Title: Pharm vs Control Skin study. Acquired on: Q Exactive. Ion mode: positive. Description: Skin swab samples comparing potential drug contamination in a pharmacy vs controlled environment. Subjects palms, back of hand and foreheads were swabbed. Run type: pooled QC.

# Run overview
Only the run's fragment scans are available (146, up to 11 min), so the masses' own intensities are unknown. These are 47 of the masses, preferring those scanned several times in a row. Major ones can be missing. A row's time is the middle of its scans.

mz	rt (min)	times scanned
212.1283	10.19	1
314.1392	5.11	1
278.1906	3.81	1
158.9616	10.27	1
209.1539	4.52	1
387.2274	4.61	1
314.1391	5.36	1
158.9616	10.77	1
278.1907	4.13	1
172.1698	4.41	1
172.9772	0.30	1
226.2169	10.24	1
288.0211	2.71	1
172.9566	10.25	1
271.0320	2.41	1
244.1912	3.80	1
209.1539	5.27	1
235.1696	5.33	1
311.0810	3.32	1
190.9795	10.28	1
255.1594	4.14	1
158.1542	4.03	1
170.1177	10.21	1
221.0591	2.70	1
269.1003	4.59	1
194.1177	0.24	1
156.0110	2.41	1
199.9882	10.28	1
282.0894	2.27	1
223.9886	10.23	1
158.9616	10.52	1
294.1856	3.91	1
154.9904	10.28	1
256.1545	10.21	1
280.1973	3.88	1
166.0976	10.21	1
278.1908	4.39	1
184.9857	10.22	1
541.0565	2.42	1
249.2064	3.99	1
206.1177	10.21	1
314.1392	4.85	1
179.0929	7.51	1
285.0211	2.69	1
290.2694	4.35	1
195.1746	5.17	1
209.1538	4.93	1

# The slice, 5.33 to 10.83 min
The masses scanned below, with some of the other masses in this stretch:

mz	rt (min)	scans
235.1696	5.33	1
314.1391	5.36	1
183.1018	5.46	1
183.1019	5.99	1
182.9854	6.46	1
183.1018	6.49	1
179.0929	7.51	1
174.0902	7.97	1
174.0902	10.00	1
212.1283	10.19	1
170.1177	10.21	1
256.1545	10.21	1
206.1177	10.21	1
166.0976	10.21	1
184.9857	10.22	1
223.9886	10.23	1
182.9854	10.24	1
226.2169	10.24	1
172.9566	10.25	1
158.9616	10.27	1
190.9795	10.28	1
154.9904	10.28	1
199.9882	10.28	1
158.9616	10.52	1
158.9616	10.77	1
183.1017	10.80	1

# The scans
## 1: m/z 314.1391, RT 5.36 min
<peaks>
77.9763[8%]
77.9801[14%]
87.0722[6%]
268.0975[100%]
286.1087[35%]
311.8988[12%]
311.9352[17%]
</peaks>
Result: Tentatively Coumarin 314, CCOC(=O)c1cc2cc3c4c(c2oc1=O)CCCN4CCC3 (C18H19NO4, [M+H]+). Class: Coumarins and derivatives.
Structure candidates for C18H19NO4 [M+H]+, most likely first: Coumarin 314, CCOC(=O)c1cc2cc3c4c(c2oc1=O)CCCN4CCC3 0.62 | not listed 0.38
Assigned peaks: m/z 268.0975 C16H14NO3+ (loss of C2H6O) | m/z 286.1087 C16H16NO4+ (loss of C2H4)

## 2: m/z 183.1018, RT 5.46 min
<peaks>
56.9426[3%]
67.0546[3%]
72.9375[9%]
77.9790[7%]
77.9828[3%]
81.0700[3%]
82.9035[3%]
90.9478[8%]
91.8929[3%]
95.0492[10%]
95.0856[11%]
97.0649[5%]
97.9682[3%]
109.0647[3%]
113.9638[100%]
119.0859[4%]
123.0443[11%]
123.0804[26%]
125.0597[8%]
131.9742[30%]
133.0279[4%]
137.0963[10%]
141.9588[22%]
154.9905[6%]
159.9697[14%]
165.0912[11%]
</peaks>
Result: Likely inorganic or metal-containing ion.

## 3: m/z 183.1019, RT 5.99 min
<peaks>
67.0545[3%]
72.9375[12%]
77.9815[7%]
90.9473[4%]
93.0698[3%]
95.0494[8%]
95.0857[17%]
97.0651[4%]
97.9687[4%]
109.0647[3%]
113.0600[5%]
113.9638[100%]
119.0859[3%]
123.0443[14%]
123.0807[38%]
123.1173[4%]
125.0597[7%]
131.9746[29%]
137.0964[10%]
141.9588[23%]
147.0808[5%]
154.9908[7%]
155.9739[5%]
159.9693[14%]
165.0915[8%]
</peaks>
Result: C10H15O3+; most likely C10H14O3 as [M+H]+. No structure assigned. Some main peaks are unassigned, so the spectrum may be mixed.

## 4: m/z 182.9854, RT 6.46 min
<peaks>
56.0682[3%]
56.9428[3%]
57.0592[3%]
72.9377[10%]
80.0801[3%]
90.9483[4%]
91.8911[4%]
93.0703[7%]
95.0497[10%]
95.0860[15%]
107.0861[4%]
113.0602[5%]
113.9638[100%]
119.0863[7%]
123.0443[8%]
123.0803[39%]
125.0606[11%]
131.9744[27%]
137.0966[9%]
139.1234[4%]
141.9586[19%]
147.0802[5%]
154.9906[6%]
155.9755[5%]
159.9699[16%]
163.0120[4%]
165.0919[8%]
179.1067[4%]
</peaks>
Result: Likely inorganic or metal-containing ion. This scan alone may not settle the call.

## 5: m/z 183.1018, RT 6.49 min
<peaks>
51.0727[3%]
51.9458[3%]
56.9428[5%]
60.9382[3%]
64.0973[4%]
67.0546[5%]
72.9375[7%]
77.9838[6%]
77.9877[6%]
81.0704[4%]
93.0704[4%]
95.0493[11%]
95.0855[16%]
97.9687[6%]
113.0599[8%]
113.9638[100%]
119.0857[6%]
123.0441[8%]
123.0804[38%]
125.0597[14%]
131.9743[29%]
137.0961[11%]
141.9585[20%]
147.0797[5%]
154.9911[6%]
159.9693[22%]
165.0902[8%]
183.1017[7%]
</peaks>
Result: The ion is C10H15O3+. This scan alone may not settle the call. Some main peaks are unassigned, so the spectrum may be mixed.

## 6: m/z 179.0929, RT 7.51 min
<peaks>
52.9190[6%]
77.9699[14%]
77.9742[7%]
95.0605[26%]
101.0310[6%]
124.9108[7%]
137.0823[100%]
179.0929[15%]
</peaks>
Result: C8H11N4O+; most likely C8H10N4O as [M+H]+. No structure assigned.
Assigned peaks: m/z 95.0605 C5H7N2+ (loss of C3H4N2O) | m/z 137.0823 C6H9N4+ (loss of C2H2O) | m/z 179.0929 C8H11N4O+ precursor

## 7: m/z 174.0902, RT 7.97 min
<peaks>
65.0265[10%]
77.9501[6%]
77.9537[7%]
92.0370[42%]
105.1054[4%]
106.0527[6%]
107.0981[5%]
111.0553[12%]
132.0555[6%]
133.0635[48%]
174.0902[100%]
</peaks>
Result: Low-mass fragments fit 132.0555 C7H6N3+.

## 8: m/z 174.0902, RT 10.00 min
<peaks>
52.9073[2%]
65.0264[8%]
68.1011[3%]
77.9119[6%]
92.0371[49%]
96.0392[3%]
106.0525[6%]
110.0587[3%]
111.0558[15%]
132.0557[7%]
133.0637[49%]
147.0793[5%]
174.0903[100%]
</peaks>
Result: Neutral losses: HCN to 147.0793. Low-mass fragments fit 132.0557 C7H6N3+.

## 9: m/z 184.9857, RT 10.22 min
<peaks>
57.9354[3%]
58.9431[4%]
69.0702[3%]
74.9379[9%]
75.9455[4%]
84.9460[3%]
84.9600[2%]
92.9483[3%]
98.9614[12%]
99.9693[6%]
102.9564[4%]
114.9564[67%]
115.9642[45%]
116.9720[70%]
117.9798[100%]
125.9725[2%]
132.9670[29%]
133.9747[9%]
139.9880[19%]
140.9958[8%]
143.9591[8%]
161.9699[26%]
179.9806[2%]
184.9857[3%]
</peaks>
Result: Likely inorganic or metal-containing ion.

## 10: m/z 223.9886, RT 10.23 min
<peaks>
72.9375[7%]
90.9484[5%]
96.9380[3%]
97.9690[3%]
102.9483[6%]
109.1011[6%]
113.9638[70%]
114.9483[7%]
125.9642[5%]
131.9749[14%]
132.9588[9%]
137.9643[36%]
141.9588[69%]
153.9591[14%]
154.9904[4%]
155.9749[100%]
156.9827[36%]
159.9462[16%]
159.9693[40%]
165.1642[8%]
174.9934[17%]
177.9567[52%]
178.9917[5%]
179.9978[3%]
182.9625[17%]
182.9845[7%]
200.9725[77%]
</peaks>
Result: Likely inorganic or metal-containing ion.

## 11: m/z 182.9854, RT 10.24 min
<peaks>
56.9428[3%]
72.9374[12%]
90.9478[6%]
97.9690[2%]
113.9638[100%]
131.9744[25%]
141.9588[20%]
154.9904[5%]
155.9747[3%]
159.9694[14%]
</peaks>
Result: Likely inorganic or metal-containing ion.

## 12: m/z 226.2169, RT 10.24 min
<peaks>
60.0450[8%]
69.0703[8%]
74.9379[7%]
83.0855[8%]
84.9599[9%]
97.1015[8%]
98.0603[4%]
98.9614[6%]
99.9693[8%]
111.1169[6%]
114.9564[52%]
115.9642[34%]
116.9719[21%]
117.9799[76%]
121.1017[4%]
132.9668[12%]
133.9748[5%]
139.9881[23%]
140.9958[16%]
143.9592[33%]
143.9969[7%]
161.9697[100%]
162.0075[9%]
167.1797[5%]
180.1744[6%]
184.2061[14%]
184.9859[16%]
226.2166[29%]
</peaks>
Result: Ion formula probably C14H28NO+. This spectrum alone may not be enough to confirm it. Some main peaks are unassigned, so the spectrum may be mixed.

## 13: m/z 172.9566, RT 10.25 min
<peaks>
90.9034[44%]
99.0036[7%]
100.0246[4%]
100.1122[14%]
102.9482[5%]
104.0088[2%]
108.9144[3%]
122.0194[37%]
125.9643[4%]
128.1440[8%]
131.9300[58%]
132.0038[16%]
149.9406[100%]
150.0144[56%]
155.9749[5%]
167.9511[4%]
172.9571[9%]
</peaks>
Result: Likely iron adduct ion: FeC4H6N2Cl+.

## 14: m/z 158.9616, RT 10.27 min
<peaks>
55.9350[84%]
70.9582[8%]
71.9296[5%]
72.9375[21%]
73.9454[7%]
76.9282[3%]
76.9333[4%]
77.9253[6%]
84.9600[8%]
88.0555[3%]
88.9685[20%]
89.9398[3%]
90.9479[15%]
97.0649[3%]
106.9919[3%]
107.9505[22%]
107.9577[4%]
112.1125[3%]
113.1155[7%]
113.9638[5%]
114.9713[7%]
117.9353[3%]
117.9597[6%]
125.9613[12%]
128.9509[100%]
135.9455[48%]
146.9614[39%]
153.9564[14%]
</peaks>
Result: Likely salt cluster ion.

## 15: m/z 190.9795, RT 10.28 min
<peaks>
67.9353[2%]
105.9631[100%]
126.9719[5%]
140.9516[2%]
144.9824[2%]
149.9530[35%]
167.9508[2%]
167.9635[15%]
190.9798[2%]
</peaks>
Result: Likely inorganic or metal-containing ion.

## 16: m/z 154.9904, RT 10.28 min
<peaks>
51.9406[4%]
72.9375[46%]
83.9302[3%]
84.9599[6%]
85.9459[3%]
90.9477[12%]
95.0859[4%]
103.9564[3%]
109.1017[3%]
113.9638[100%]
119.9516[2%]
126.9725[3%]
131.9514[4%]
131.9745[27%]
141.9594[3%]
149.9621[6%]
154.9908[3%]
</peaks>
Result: Likely inorganic or metal-containing ion.

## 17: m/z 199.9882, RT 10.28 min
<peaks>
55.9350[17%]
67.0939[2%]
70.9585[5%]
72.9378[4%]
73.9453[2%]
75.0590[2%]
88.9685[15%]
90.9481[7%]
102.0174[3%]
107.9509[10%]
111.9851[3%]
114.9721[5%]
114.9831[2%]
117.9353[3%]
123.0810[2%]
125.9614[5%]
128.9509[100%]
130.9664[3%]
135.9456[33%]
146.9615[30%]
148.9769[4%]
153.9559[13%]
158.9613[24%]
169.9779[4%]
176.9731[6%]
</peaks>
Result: Likely inorganic or metal-containing ion.

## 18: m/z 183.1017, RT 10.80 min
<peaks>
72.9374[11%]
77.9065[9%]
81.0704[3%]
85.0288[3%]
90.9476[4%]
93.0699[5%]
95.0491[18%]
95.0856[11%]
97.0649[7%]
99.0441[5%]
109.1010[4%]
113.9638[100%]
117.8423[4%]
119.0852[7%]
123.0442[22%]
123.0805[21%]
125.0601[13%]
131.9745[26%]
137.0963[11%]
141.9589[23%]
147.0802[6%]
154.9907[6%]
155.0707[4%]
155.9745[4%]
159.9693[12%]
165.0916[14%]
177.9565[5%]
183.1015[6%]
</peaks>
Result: C10H15O3+; most likely C10H14O3 as [M+H]+. No structure assigned. Some main peaks are unassigned, so the spectrum may be mixed.

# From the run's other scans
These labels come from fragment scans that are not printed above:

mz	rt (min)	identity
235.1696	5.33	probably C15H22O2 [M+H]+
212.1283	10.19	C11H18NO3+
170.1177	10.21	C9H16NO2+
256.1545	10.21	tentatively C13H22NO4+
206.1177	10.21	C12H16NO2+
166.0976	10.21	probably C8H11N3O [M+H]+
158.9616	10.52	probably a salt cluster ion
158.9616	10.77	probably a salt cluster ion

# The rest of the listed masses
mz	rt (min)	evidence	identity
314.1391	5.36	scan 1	tentatively Coumarin 314, C18H19NO4 [M+H]+, usually a lab contaminant
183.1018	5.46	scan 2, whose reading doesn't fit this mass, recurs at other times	unknown (perhaps background, or a peak's tail)
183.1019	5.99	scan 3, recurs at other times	probably C10H14O3 [M+H]+ (the spectrum may be mixed) (perhaps background, or a peak's tail)
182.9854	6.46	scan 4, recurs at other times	probably an inorganic or metal-containing ion (perhaps background, or a peak's tail)
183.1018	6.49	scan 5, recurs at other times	probably C10H15O3+ (the spectrum may be mixed) (perhaps background, or a peak's tail)
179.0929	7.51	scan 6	probably C8H10N4O [M+H]+
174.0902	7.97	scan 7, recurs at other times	unknown (perhaps background, or a peak's tail)
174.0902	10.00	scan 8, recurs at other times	unknown (perhaps background, or a peak's tail)
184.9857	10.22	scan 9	probably an inorganic or metal-containing ion
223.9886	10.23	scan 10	probably an inorganic or metal-containing ion
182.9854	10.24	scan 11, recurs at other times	probably an inorganic or metal-containing ion (perhaps background, or a peak's tail)
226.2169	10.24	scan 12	tentatively C14H28NO+ (the spectrum may be mixed)
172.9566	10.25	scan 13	probably an iron adduct ion
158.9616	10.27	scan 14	probably a salt cluster ion
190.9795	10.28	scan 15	probably an inorganic or metal-containing ion
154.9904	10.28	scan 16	probably an inorganic or metal-containing ion
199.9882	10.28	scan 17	probably an inorganic or metal-containing ion
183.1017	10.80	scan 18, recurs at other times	probably C10H14O3 [M+H]+ (the spectrum may be mixed) (perhaps background, or a peak's tail)